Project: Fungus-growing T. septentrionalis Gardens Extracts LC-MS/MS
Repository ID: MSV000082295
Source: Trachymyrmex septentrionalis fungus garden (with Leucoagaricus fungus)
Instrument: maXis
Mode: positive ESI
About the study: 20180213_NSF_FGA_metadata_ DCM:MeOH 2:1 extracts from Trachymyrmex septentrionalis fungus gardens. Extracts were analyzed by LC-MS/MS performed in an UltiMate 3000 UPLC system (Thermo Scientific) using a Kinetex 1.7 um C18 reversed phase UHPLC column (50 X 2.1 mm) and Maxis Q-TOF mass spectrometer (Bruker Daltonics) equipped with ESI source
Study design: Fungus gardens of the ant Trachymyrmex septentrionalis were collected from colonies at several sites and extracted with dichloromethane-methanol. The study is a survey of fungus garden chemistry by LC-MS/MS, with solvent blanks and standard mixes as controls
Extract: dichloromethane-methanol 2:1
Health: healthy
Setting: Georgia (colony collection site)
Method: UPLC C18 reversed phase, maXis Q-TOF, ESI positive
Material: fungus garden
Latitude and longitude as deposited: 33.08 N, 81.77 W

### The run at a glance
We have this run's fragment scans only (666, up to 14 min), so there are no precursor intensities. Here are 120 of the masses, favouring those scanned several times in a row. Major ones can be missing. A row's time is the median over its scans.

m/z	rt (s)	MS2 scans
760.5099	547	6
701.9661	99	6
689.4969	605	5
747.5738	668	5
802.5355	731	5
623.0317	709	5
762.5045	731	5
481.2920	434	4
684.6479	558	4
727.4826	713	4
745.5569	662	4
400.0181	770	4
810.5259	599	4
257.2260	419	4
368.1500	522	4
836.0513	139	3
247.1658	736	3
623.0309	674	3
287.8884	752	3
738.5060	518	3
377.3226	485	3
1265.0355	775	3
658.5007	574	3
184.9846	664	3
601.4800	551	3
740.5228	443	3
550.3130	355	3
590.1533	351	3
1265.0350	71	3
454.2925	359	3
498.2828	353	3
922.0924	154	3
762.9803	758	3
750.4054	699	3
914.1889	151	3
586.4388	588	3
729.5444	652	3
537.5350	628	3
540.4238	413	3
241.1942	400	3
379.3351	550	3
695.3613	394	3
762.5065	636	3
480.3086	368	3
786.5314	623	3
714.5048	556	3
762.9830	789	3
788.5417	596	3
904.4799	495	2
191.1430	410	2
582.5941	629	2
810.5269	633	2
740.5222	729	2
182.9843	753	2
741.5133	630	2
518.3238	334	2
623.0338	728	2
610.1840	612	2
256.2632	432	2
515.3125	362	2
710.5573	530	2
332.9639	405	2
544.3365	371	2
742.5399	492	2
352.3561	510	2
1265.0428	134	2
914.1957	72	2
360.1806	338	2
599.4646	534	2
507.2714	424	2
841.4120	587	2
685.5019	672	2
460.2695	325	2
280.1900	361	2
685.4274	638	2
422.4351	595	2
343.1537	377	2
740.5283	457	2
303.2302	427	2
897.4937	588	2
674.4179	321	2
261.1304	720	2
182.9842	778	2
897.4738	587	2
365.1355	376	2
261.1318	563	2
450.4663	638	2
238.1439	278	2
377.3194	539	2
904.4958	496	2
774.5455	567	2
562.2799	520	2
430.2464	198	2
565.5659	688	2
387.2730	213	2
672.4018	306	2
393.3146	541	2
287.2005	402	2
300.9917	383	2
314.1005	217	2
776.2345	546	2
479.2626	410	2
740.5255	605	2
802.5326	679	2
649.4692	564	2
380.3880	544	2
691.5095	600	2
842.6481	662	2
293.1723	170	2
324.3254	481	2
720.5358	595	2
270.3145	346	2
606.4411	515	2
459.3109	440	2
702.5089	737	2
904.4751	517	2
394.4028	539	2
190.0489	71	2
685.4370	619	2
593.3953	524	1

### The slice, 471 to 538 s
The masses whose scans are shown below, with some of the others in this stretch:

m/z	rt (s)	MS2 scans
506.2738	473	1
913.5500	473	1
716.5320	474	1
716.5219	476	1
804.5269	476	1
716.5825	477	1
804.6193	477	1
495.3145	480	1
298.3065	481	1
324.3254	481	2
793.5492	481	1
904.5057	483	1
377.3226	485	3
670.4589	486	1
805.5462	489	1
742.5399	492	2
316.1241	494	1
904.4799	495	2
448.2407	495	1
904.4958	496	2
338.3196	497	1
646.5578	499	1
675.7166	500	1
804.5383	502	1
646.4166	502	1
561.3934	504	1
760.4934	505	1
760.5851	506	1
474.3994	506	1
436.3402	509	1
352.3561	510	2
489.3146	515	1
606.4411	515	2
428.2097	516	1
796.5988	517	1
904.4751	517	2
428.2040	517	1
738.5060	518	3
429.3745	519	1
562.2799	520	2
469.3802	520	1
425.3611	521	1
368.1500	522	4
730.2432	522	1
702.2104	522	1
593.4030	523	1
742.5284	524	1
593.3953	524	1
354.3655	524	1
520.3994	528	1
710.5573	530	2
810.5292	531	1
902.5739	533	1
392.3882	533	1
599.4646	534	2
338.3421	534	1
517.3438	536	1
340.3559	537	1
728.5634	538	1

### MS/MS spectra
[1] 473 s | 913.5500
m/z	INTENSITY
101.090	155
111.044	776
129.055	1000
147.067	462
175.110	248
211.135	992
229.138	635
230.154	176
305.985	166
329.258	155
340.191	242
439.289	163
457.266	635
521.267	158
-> Best ion formula, uncertain: C48H81O16+.
Peak assignments:
- 111.044: C6H7O2+
- 129.055: C6H9O3+
- 305.985: C9H6O12+•
- 340.191: C18H28O6+•
- 439.289: C21H43O9+
- 457.266: C20H41O11+
Structure candidates for C48H80O16 [M+H]+, most likely first:
- CC(=CCC(O)C(C)C1CCC2(C)C3CCC4C(C)(C)C(OC5OC(C)C(OC6OC(CO)C(O)C(O)C6O)C(O)C5OC5OC(C)C(O)C(O)C5O)CCC45CC35CCC12C)CO, p=20%
- CC1OC(OC2C(COC3OC(CO)C(O)C(O)C3O)OC(OC3CCC4(C)C(CCC5(C)C4CC=C4C6CC(C)(C)CCC6(CO)CCC45C)C3(C)C)C(O)C2O)C(O)C(O)C1O, p=5%
- CC(=CCC(O)C(C)C1CCC2(C)C3CCC4C(C)(C)C(OC5OC(C)C(OC6OC(COC7OC(C)C(O)C(O)C7O)C(O)C(O)C6O)C(O)C5O)CCC45CC35CCC12C)CO, p=4%
- none of these, p=71%

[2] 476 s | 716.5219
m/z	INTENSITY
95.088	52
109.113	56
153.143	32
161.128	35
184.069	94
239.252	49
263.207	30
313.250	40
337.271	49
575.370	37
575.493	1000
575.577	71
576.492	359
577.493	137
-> The ion is C39H75NO8P+. Likely class: Glycerophospholipids.

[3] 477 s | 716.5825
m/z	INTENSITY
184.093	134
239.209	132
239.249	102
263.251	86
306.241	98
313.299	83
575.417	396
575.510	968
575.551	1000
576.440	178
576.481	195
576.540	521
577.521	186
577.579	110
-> Best ion formula, uncertain: C44H78NO6+.
Peak assignments:
- 575.417: C34H57NO6+•
- 575.551: C42H71+
- 576.440: C35H60O6+•
- 576.540: C37H70NO3+
- 577.521: C37H69O4+

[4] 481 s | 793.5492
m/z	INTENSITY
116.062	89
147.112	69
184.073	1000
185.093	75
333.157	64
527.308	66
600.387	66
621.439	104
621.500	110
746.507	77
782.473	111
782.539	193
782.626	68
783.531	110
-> Best ion formula, uncertain: C44H78N2O8P+.
Peak assignments:
- 147.112: C6H15N2O2+
- 184.073: C5H15NO4P+
- 746.507: C43H73NO7P+

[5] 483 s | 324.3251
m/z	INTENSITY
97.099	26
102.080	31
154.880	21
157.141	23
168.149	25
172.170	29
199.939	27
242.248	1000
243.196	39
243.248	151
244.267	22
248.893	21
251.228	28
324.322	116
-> C21H42NO+; most likely C21H41NO as [M+H]+. No structure assigned. This scan alone may not settle the call.
Peak assignments:
- 242.248: C15H32NO+
Structure candidates for C21H41NO [M+H]+, most likely first:
- CCCCCCCCCCCCCCC(=O)NC1CCCCC1 (in silico), p=20%
- none of these, p=80%

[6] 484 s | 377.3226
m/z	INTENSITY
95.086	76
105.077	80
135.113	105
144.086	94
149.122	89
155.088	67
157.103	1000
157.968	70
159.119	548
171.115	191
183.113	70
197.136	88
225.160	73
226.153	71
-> Low-mass fragments fit 157.103 C12H13+, 95.086 C7H11+. No formula scored well. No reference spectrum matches.

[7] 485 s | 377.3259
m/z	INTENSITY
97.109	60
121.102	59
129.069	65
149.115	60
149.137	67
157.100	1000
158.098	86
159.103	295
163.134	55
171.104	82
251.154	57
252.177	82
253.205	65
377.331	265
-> Low-mass fragments fit 158.098 C11H12N+, 121.102 C9H13+. Tentative formulas, best first: C21H45O5+, score 0.12. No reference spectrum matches.

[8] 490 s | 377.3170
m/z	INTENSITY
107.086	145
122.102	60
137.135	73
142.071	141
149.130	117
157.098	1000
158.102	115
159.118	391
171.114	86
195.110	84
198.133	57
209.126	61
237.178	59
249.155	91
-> Low-mass fragments fit 159.118 C12H15+, 107.086 C8H11+. Tentative formulas, best first: C23H41N2O2+, score 0.31. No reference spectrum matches.

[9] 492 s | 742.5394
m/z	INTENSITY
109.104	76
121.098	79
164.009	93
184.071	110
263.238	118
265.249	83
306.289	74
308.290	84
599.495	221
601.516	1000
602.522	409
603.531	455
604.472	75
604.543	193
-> The ion is C41H77NO8P+. Likely class: Glycerophospholipids.
Peak assignments:
- 263.238: C18H31O+
- 601.516: C39H69O4+

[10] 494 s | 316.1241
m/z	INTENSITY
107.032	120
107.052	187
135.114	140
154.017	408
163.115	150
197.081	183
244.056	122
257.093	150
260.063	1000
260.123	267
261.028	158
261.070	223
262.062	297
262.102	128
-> Precursor loses C4H8 to 260.063. Tentative formulas, best first: C14H23ClN3OS+, score 0.10. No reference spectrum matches.

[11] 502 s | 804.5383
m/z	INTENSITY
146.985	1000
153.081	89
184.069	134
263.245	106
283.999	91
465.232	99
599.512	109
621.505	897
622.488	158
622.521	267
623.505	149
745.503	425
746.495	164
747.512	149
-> Best ion formula, uncertain: C42H79NO11P+.
Peak assignments:
- 146.985: C4H4O4P+
- 745.503: C40H74O10P+
- 746.495: C39H73NO10P+
- 747.512: C40H76O10P+

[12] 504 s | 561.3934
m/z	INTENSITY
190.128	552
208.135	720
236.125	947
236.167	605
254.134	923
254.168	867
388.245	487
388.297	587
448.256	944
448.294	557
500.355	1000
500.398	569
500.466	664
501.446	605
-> Best ion formula, uncertain: C31H55NNaO6+. The selected precursor is its M+1 isotope peak.

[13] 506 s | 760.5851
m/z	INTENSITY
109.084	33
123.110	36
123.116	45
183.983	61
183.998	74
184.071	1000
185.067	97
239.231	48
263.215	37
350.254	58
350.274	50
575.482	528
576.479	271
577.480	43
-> The ion is C42H83NO8P+.

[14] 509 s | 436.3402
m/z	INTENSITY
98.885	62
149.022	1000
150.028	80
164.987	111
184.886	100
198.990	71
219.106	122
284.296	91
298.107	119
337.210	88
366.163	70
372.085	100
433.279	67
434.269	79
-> Best ion formula, uncertain: C26H46NO4+. This scan alone may not settle the call. Much of the strong signal is not assigned to this ion.

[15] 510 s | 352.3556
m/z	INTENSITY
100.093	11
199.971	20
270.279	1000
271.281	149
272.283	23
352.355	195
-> C23H46NO+; most likely C23H45NO as [M+H]+. No structure assigned.
Peak assignments:
- 270.279: C17H36NO+
- 352.355: C23H46NO+ (precursor)
Structure candidates for C23H45NO [M+H]+, most likely first:
- N-cyclohexylheptadecanamide, CCCCCCCCCCCCCCCCC(=O)NC1CCCCC1, p=25%
- CCCCCCCCCCCCCCCC(=O)N(C)C1CCCCC1 (in silico), p=4%
- none of these, p=71%

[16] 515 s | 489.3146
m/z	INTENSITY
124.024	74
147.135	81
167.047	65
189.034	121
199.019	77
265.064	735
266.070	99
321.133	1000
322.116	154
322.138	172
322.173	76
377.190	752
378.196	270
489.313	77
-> C29H46O4P+; most likely C29H45O4P as [M+H]+. No structure assigned. Likely class: Organic phosphoric acids and derivatives. This scan alone may not settle the call.
Peak assignments:
- 167.047: C5H12O4P+
- 377.190: C21H30O4P+
- 378.196: C21H31O4P+•
- 489.313: C29H46O4P+ (precursor)

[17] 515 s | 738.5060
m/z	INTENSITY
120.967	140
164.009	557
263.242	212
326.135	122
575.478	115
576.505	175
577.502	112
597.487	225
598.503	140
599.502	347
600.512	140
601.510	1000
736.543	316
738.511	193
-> Probably PE 36:5, C41H72NO8P, as [M+H]+.
Peak assignments:
- 326.135: C12H25NO7P+
- 597.487: C39H65O4+
- 599.502: C39H67O4+
- 738.511: C41H73NO8P+ (precursor)

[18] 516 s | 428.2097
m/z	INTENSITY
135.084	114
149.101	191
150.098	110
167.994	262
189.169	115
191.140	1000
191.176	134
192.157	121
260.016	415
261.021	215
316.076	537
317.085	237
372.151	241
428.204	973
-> Best ion formula, uncertain: C25H34NOS2+. This scan alone may not settle the call. Much of the strong signal is not assigned to this ion.

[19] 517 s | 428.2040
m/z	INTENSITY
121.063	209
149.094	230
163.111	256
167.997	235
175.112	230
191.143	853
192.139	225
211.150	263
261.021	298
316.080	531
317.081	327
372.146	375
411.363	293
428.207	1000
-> Best ion formula, uncertain: C25H34NOS2+. This scan alone may not settle the call.
Peak assignments:
- 163.111: C11H15O+
- 175.112: C12H15O+
- 191.143: C13H19O+
- 192.139: C12H18NO+
- 211.150: C13H23S+
- 316.080: C17H18NOS2+
- 372.146: C21H26NOS2+
- 428.207: C25H34NOS2+ (precursor)

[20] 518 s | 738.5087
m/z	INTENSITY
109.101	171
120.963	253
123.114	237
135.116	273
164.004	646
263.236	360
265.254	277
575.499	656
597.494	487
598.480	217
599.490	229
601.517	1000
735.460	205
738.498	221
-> Best ion formula, uncertain: C41H73NO8P+. This scan alone may not settle the call.

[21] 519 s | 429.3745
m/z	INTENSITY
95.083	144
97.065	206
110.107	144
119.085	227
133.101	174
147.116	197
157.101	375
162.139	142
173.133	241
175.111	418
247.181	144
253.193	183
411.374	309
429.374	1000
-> Best ion formula, uncertain: C29H49O2+.

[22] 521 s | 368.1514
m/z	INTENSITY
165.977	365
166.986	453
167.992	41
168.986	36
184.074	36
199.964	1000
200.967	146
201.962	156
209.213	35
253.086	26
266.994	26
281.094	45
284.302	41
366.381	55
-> Best ion formula, uncertain: C19H30NS3+.

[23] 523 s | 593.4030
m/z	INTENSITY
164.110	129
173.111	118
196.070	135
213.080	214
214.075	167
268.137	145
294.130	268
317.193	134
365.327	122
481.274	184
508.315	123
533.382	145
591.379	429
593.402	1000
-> Best ion formula, uncertain: C32H58NaO8+. This scan alone may not settle the call.

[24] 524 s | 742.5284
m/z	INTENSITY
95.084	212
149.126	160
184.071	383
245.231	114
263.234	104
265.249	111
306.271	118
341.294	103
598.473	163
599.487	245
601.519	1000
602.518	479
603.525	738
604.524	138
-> No formula scored well. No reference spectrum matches.

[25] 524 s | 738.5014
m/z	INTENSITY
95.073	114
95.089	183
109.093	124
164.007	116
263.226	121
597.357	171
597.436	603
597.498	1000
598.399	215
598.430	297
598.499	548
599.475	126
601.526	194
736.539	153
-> Best ion formula, uncertain: C41H73NO8P+.
Peak assignments:
- 263.226: C17H29NO+•
- 597.357: C32H54O8P+
- 597.498: C36H70O4P+
- 598.399: C33H59O7P+•
- 598.499: C35H69NO4P+

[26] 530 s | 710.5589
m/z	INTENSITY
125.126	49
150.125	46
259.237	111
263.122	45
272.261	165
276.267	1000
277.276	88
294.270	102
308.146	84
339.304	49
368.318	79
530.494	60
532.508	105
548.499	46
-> Probably HexCer 35:3;O2, C41H75NO8, as [M+H]+.
Peak assignments:
- 276.267: C19H34N+
- 339.304: C25H39+
- 368.318: C22H42NO3+
- 530.494: C35H64NO2+
- 532.508: C35H66NO2+

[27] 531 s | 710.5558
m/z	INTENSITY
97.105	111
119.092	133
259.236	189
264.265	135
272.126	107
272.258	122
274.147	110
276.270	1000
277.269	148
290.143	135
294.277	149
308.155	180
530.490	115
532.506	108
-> C41H76NO8+; most likely C41H77NO9 as [M+H-H2O]+. No structure assigned. Likely class: Sphingolipids.
Peak assignments:
- 272.126: C13H20O6+•
- 272.258: C16H34NO2+
- 276.270: C19H34N+
- 532.506: C35H66NO2+

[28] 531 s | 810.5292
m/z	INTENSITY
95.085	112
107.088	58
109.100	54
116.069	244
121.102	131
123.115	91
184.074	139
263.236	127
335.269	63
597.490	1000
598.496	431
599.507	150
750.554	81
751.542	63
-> Probably PS 38:5, C44H76NO10P, as [M+H]+.
Peak assignments:
- 95.085: C7H11+
- 121.102: C9H13+
- 184.074: C5H15NO4P+
- 263.236: C18H31O+
- 335.269: C18H40O3P+

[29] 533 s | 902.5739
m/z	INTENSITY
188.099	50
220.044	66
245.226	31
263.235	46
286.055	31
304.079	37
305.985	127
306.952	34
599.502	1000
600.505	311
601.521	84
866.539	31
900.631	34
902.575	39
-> Tentatively the lipid PI 38:5 (C47H81O13P, [M+NH4]+).
Peak assignments:
- 263.235: C18H31O+
- 305.985: C5H9NO12P+
- 599.502: C39H67O4+
- 601.521: C39H69O4+
- 902.575: C47H85NO13P+ (precursor)

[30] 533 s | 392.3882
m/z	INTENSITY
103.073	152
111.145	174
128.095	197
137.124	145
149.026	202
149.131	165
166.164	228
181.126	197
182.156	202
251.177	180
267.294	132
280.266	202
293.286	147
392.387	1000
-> Best ion formula, uncertain: C26H50NO+. This scan alone may not settle the call. Much of the strong signal is not assigned to this ion.

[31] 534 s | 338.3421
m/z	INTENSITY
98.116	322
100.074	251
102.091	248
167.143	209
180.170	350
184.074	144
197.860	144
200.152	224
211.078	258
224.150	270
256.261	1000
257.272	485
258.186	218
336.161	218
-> C22H44NO+; most likely C22H43NO as [M+H]+. No structure assigned. Much of the strong signal is not assigned to this ion.

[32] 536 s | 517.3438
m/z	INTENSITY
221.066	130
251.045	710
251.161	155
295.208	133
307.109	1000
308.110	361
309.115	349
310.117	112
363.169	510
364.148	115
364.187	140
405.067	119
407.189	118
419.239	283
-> The ion is C31H50O4P+. This scan alone may not settle the call.

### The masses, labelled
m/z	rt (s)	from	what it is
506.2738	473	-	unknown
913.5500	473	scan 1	tentatively C48H81O16+
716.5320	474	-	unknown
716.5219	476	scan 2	C39H75NO8P+
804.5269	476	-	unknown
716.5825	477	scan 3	tentatively C44H78NO6+
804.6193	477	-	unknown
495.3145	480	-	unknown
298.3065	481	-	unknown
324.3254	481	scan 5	probably C21H41NO [M+H]+
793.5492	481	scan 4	tentatively C44H78N2O8P+
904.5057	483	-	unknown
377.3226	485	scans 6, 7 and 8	unknown
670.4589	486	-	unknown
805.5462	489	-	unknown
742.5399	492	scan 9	C41H77NO8P+
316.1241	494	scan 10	unknown
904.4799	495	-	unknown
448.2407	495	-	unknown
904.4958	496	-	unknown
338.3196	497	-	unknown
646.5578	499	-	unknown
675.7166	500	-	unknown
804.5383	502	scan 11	tentatively C42H79NO11P+
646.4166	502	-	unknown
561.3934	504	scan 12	perhaps an isotope peak of C31H55NNaO6+
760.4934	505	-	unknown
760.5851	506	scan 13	probably C42H83NO8P+
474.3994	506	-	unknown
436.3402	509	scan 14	tentatively C26H46NO4+ (the spectrum may be mixed)
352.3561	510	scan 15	probably C23H45NO [M+H]+
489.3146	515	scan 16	probably C29H45O4P [M+H]+
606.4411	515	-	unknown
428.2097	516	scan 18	tentatively C25H34NOS2+ (the spectrum may be mixed)
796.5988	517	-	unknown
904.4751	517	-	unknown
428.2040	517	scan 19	tentatively C25H34NOS2+
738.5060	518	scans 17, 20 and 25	likely PE 36:5, C41H72NO8P [M+H]+
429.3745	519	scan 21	tentatively C29H49O2+
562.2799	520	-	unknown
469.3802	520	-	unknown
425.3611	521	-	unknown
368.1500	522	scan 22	tentatively C19H30NS3+
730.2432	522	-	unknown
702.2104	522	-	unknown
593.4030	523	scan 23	tentatively C32H58NaO8+
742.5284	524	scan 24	unknown
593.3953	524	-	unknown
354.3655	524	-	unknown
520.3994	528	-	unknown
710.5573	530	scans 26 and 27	likely HexCer 35:3;O2, C41H75NO8 [M+H]+
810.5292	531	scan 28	likely PS 38:5, C44H76NO10P [M+H]+
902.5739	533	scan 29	tentatively PI 38:5, C47H81O13P [M+NH4]+
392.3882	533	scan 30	tentatively C26H50NO+ (the spectrum may be mixed)
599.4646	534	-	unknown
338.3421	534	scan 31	probably C22H43NO [M+H]+ (the spectrum may be mixed)
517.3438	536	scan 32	probably C31H50O4P+
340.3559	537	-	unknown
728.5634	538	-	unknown